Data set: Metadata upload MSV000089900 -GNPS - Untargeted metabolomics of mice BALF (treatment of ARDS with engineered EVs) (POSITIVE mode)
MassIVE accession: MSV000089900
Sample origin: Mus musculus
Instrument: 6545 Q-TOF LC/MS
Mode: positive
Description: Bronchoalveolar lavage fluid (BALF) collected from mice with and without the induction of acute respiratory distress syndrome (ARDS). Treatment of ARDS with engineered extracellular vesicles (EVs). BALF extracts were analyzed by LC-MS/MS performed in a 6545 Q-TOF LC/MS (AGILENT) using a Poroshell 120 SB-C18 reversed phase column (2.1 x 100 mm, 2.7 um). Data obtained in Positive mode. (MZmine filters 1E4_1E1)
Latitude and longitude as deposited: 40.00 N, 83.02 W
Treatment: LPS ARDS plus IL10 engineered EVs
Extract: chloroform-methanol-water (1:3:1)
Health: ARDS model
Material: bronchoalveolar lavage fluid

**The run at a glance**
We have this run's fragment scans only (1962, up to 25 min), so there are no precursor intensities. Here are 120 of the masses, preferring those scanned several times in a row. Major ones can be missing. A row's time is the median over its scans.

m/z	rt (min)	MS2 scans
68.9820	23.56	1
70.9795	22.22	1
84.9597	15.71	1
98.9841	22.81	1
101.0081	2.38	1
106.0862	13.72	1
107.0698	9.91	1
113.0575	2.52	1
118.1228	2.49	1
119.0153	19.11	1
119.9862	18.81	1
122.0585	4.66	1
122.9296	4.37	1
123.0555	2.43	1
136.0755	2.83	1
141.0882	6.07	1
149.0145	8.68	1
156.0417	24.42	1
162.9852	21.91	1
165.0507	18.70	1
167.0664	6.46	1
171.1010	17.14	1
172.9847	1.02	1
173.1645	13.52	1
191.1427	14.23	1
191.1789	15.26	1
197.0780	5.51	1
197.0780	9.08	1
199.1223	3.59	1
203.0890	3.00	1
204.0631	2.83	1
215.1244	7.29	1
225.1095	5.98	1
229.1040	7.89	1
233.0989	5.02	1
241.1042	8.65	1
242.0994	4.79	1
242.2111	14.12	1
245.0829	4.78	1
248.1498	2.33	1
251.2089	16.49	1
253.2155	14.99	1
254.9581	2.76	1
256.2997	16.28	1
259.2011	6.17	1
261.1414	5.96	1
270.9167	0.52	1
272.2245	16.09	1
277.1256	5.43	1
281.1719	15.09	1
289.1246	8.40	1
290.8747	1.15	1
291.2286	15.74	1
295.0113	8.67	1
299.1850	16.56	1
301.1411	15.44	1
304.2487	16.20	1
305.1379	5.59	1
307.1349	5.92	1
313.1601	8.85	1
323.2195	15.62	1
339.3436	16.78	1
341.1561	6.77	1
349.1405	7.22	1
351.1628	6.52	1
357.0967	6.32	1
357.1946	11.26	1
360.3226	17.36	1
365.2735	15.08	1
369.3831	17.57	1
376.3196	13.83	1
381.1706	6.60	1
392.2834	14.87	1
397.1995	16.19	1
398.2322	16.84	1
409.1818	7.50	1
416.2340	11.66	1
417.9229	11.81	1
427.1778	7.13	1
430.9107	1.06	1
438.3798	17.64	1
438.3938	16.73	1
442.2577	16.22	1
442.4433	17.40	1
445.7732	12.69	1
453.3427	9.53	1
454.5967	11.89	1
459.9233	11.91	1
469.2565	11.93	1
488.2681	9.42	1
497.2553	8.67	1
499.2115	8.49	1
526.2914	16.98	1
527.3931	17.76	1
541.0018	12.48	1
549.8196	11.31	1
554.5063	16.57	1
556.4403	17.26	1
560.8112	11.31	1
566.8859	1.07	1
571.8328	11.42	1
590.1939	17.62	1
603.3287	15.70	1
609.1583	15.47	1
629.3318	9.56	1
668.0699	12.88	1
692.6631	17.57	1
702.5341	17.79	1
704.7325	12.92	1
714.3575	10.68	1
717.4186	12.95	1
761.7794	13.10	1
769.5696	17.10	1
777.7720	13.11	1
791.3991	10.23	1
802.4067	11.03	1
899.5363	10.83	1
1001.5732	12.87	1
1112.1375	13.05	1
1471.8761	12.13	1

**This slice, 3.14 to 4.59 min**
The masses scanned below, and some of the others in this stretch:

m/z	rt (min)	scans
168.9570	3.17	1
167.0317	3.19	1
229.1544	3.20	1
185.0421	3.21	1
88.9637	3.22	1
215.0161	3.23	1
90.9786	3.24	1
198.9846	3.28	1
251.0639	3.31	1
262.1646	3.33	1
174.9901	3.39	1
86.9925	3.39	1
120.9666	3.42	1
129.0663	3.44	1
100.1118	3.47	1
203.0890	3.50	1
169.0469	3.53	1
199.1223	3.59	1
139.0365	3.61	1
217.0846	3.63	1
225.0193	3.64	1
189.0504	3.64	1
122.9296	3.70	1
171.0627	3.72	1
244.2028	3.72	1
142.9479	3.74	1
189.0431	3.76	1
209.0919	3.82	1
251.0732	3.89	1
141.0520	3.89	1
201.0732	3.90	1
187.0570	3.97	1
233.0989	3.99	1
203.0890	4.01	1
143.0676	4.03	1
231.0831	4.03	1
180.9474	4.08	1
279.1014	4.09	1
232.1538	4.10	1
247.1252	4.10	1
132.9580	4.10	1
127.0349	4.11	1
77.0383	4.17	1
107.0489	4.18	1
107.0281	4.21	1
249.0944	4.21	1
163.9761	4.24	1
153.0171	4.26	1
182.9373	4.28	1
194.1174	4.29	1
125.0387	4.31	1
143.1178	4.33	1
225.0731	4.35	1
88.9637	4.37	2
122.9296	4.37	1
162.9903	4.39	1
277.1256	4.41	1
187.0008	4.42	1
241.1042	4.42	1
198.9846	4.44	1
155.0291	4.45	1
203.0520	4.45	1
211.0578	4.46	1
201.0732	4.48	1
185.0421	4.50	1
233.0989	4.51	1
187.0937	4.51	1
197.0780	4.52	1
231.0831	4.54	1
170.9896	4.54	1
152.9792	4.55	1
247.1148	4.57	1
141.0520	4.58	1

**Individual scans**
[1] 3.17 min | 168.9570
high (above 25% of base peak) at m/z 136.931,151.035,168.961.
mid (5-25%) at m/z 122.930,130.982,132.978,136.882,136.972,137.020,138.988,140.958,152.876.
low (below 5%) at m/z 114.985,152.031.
Likely inorganic or metal-containing ion. A better scan would help confirm this.

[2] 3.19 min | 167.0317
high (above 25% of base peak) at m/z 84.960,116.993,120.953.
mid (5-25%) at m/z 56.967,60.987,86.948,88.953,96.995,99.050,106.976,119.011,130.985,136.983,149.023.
Likely inorganic or metal-containing ion. A better scan would help confirm this.

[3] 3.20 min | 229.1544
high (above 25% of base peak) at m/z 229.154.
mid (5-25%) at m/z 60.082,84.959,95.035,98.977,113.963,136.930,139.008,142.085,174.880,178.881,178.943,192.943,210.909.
Ion formula probably C11H21N2O3+. This spectrum alone may not be enough to confirm it.

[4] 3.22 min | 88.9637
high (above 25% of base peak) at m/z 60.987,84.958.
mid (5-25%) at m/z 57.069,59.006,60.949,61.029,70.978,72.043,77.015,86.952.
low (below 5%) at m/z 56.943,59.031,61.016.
Likely inorganic or metal-containing ion.

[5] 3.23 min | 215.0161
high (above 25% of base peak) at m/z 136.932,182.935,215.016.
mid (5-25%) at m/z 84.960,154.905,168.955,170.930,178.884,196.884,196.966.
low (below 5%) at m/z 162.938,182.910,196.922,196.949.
Likely inorganic or metal-containing ion. A better scan would help confirm this.

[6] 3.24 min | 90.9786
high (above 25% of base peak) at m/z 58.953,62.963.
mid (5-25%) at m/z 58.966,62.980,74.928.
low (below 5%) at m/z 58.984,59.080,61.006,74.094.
Likely salt cluster ion.

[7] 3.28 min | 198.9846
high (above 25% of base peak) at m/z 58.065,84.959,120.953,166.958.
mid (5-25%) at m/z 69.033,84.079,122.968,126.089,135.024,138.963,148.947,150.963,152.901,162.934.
Likely inorganic or metal-containing ion. A better scan would help confirm this.

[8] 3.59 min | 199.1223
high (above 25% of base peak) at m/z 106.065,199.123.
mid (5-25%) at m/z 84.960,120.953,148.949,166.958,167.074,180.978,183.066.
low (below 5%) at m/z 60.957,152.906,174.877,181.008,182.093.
C13H15N2+; most likely C13H14N2 as [M+H]+. No structure assigned.

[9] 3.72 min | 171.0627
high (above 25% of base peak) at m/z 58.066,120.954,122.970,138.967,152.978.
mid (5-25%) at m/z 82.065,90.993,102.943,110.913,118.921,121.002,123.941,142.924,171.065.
Likely inorganic or metal-containing ion.

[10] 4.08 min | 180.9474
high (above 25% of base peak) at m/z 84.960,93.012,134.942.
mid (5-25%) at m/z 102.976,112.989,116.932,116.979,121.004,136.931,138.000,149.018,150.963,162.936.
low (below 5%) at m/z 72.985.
Likely inorganic or metal-containing ion.

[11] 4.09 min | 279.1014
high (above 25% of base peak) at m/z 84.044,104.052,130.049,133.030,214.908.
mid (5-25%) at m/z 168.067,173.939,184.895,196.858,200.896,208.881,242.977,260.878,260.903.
[M+H]+ of C10H18N2O5S; best candidate, uncertain: gamma-Glutamylmethionine, CSCCC(NC(=O)CCC(N)C(=O)O)C(=O)O.

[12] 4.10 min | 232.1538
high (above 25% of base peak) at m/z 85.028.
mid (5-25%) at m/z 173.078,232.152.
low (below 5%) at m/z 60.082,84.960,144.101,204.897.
The ion is C11H22NO4+. Class: Fatty Acyls. A better scan would help confirm this.
Annotated peaks:
  85.028 C4H5O2+
  232.152 precursor

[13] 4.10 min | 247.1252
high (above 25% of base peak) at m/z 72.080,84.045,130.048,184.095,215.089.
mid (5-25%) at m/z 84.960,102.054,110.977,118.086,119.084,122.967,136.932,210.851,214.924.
Unknown.

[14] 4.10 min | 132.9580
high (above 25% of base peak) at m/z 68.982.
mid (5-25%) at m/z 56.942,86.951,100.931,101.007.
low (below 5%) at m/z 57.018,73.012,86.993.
Likely inorganic or metal-containing ion.

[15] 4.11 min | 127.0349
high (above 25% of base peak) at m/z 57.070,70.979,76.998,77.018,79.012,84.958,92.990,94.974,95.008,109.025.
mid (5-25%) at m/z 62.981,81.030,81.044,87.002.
Reads as magnesium adduct ion (MgC3H7N2O2+). A better scan would help confirm this.

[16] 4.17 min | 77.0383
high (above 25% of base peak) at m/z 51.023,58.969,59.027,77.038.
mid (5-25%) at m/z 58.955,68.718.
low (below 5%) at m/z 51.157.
Ion formula probably C6H5+. A better scan would help confirm this.
Annotated peaks:
  51.023 C4H3+ (loss of C2H2)
  77.038 precursor

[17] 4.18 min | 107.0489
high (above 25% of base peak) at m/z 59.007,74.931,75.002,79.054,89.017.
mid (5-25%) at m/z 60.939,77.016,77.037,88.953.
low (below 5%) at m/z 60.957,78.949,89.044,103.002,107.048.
Ion formula probably C7H7O+. Much of the strong signal is not assigned to this ion.

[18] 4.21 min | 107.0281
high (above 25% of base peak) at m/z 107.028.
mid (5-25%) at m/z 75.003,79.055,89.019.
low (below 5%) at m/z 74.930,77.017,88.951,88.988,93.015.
Neutral losses: CH2O to 77.017, CH4O to 75.003.

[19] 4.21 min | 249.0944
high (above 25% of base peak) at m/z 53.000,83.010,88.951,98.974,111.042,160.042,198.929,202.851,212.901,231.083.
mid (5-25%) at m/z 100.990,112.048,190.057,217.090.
Neutral losses: H2O to 231.083.

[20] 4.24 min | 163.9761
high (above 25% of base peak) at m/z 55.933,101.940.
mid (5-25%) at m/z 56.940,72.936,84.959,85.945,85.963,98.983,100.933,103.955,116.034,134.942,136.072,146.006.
Likely inorganic or metal-containing ion.

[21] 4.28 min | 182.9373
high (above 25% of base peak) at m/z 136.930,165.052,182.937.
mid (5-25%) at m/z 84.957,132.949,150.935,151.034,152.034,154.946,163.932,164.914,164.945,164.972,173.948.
Ion formula probably C5H2ClNaO2P+. A better scan would help confirm this.

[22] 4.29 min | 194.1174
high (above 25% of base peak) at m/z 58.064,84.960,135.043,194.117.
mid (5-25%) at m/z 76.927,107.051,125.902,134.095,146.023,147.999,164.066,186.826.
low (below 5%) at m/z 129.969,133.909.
The ion is C11H16NO2+.

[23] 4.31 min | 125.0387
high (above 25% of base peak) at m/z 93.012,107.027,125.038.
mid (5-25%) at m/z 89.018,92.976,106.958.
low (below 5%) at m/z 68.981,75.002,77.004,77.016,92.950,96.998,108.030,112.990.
Reads as aluminium adduct ion (AlC2H10O4+).

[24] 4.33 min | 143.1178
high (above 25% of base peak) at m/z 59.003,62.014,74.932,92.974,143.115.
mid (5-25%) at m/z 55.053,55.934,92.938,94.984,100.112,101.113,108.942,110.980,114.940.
Ion formula probably C7H15N2O+. A better scan would help confirm this. Much of the strong signal is not assigned to this ion.

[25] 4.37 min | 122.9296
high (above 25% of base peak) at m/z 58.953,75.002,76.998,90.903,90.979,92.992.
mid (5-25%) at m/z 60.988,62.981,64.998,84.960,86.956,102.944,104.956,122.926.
Likely inorganic or metal-containing ion.

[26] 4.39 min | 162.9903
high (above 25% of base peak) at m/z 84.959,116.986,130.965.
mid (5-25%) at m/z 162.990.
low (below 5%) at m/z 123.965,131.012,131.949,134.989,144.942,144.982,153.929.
Likely inorganic or metal-containing ion.

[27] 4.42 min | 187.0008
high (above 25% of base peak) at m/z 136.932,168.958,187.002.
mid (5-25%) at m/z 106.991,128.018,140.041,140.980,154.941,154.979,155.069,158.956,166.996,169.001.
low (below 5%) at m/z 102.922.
Likely inorganic or metal-containing ion.

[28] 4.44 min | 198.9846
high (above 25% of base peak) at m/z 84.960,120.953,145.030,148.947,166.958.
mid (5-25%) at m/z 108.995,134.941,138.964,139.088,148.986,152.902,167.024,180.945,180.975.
Likely inorganic or metal-containing ion. A better scan would help confirm this.

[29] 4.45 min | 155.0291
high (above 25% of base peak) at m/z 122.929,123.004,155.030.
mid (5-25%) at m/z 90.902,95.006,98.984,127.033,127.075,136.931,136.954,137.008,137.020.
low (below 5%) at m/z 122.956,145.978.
Likely inorganic or metal-containing ion. A better scan would help confirm this.

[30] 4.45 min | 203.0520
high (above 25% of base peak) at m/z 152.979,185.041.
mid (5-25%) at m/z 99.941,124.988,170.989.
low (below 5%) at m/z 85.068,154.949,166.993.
C6H12NaO6+; most likely C6H12O6 as [M+Na]+. No structure assigned. A better scan would help confirm this.
Annotated peaks:
  185.041 C6H10NaO5+ (loss of H2O)
Ranked candidates for C6H12O6 [M+Na]+:
  3-deoxy-arabino-hexonic acid, O=C(O)C(O)CC(O)C(O)CO 0.17
  2,3,4,5-tetrahydroxyhexanoic acid, CC(O)C(O)C(O)C(O)C(=O)O 0.03
  something else 0.80

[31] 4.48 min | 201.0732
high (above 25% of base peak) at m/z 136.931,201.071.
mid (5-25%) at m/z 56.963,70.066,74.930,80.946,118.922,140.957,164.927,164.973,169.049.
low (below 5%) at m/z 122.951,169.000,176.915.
Likely inorganic or metal-containing ion.

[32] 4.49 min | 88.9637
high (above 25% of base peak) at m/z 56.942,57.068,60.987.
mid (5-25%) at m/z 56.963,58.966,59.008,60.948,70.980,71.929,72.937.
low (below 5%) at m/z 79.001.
Likely inorganic or metal-containing ion.

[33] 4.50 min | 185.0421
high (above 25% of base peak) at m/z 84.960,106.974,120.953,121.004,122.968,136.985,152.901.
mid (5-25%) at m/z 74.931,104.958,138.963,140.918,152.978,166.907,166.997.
Ion formula probably C6H10NaO5+. Another ion of the same compound would help confirm this. Much of the strong signal is not assigned to this ion.

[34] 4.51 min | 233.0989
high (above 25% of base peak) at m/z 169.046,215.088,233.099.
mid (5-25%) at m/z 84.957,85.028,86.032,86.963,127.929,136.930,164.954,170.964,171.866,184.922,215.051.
Neutral losses: H2O to 215.088.

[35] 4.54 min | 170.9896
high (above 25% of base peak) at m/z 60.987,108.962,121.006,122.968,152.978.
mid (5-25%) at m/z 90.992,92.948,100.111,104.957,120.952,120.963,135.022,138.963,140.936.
Likely inorganic or metal-containing ion.

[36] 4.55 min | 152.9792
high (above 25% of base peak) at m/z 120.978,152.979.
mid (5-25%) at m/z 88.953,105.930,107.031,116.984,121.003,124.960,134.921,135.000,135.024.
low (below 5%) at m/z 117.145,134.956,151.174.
Likely inorganic or metal-containing ion.

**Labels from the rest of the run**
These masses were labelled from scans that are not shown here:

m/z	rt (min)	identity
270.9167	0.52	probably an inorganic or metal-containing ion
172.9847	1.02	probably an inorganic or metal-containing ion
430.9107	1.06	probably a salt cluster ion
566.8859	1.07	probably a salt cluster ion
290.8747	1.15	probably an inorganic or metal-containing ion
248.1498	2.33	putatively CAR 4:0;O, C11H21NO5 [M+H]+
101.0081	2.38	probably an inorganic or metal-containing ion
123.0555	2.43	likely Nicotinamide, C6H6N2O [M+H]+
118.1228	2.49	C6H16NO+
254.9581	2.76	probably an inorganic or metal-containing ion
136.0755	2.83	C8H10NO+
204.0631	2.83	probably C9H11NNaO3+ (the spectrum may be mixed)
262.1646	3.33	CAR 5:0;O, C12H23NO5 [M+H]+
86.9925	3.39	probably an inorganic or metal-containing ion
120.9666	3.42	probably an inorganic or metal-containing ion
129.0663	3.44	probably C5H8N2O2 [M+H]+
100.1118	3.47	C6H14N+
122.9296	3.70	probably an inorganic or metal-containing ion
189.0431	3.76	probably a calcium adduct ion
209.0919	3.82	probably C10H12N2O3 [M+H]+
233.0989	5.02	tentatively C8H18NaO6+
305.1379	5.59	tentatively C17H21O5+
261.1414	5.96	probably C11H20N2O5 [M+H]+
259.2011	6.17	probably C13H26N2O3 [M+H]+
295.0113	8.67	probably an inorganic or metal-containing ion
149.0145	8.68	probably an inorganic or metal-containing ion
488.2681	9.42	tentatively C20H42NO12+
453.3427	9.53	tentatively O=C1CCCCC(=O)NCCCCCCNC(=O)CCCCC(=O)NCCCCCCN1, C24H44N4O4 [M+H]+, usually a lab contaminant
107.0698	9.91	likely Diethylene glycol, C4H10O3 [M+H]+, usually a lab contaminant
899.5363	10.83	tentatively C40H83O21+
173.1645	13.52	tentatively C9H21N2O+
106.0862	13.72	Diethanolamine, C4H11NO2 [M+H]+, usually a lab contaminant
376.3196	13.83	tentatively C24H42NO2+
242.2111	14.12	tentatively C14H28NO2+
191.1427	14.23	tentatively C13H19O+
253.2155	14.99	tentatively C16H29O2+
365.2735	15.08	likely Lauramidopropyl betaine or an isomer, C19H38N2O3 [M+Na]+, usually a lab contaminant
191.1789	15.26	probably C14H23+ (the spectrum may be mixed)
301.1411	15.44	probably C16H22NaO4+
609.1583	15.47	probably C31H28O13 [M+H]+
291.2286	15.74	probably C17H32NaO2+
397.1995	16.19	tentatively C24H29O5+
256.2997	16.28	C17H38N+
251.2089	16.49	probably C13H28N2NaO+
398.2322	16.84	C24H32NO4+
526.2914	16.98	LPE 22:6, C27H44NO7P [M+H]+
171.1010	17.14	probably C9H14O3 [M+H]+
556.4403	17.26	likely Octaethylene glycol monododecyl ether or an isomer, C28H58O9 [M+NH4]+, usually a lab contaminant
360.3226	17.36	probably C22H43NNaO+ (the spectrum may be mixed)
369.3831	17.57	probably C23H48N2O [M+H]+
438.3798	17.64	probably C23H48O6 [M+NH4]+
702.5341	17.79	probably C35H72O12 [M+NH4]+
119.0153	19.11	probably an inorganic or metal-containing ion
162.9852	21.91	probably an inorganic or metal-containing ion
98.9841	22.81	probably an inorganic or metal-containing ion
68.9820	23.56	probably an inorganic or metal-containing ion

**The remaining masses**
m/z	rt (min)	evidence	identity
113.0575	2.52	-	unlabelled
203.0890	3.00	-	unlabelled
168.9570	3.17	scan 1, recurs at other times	probably an inorganic or metal-containing ion (perhaps background, or a peak's tail)
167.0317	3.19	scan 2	probably an inorganic or metal-containing ion
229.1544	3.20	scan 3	tentatively C11H21N2O3+
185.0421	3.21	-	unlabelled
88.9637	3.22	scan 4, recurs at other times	probably an inorganic or metal-containing ion (perhaps background, or a peak's tail)
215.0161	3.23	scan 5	probably an inorganic or metal-containing ion
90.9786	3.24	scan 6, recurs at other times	probably a salt cluster ion (perhaps background, or a peak's tail)
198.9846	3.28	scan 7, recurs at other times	probably an inorganic or metal-containing ion (perhaps background, or a peak's tail)
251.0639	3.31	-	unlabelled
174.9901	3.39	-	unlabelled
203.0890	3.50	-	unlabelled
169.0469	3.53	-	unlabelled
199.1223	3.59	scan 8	probably C13H14N2 [M+H]+
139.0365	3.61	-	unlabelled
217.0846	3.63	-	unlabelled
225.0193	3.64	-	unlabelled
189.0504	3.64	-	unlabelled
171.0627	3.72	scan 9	probably an inorganic or metal-containing ion
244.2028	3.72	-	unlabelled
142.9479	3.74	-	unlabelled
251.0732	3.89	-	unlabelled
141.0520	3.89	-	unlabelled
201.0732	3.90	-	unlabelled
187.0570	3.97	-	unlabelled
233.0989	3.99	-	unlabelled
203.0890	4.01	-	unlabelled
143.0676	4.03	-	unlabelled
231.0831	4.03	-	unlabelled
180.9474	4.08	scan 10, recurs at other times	probably an inorganic or metal-containing ion (perhaps background, or a peak's tail)
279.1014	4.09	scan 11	tentatively gamma-Glutamylmethionine, C10H18N2O5S [M+H]+
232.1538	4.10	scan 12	probably C11H22NO4+
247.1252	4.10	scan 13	unlabelled
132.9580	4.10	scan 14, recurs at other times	probably an inorganic or metal-containing ion (perhaps background, or a peak's tail)
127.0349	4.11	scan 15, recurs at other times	probably a magnesium adduct ion (perhaps background, or a peak's tail)
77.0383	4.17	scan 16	tentatively C6H5+
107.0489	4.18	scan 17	tentatively C7H7O+ (the spectrum may be mixed)
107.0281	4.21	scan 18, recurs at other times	unlabelled (perhaps background, or a peak's tail)
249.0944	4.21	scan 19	unlabelled
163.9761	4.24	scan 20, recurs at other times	probably an inorganic or metal-containing ion (perhaps background, or a peak's tail)
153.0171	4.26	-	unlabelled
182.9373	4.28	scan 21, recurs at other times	tentatively C5H2ClNaO2P+ (perhaps background, or a peak's tail)
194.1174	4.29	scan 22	probably C11H16NO2+
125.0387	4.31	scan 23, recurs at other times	probably an aluminium adduct ion (perhaps background, or a peak's tail)
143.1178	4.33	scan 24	tentatively C7H15N2O+ (the spectrum may be mixed)
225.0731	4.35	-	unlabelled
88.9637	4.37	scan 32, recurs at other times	probably an inorganic or metal-containing ion (perhaps background, or a peak's tail)
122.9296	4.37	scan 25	probably an inorganic or metal-containing ion
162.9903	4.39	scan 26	probably an inorganic or metal-containing ion
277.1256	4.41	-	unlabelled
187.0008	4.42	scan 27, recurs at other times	probably an inorganic or metal-containing ion (perhaps background, or a peak's tail)
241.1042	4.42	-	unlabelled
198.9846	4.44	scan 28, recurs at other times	probably an inorganic or metal-containing ion (perhaps background, or a peak's tail)
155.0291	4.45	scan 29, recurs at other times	probably an inorganic or metal-containing ion (perhaps background, or a peak's tail)
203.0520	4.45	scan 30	probably C6H12O6 [M+Na]+
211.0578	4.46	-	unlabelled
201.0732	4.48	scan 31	probably an inorganic or metal-containing ion
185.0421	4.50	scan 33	tentatively C6H10NaO5+ (the spectrum may be mixed)
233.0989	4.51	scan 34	unlabelled
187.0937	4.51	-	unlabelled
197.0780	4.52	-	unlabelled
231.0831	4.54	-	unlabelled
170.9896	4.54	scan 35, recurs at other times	probably an inorganic or metal-containing ion (perhaps background, or a peak's tail)
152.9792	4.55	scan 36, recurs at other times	probably an inorganic or metal-containing ion (perhaps background, or a peak's tail)
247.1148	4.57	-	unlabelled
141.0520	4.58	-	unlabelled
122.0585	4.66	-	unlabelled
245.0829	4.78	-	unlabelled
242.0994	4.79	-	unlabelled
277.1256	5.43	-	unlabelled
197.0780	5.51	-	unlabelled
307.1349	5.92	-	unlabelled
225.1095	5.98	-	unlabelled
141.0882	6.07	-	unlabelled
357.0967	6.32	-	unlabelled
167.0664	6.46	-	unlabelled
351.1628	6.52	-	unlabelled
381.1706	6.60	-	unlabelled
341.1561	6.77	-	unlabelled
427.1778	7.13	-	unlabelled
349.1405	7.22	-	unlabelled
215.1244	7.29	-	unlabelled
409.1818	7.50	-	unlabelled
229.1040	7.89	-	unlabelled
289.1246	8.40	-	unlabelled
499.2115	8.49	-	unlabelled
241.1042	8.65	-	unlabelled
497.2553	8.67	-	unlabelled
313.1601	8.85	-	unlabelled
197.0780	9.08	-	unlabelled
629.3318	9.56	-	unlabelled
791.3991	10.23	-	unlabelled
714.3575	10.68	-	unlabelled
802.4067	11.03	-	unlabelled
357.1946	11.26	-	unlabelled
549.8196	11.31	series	probably a PEG-type polymer or detergent, one of a series with steps of C2H4O
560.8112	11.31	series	probably a PEG-type polymer or detergent, one of a series with steps of C2H4O
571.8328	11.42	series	probably a PEG-type polymer or detergent, one of a series with steps of C2H4O
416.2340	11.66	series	probably a PEG-type polymer or detergent, one of a series with steps of C2H4O
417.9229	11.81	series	probably a PEG-type polymer or detergent, one of a series with steps of C2H4O
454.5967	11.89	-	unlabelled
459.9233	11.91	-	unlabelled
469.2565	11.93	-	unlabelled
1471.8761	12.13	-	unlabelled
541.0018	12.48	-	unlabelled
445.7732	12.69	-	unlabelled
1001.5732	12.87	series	probably a PEG-type polymer or detergent, one of a series with steps of C2H4O
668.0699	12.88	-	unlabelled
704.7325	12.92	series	probably a PEG-type polymer or detergent, one of a series with steps of C2H4O
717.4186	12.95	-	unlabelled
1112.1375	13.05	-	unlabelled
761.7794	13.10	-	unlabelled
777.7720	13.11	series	probably a PEG-type polymer or detergent, one of a series with steps of C2H4O
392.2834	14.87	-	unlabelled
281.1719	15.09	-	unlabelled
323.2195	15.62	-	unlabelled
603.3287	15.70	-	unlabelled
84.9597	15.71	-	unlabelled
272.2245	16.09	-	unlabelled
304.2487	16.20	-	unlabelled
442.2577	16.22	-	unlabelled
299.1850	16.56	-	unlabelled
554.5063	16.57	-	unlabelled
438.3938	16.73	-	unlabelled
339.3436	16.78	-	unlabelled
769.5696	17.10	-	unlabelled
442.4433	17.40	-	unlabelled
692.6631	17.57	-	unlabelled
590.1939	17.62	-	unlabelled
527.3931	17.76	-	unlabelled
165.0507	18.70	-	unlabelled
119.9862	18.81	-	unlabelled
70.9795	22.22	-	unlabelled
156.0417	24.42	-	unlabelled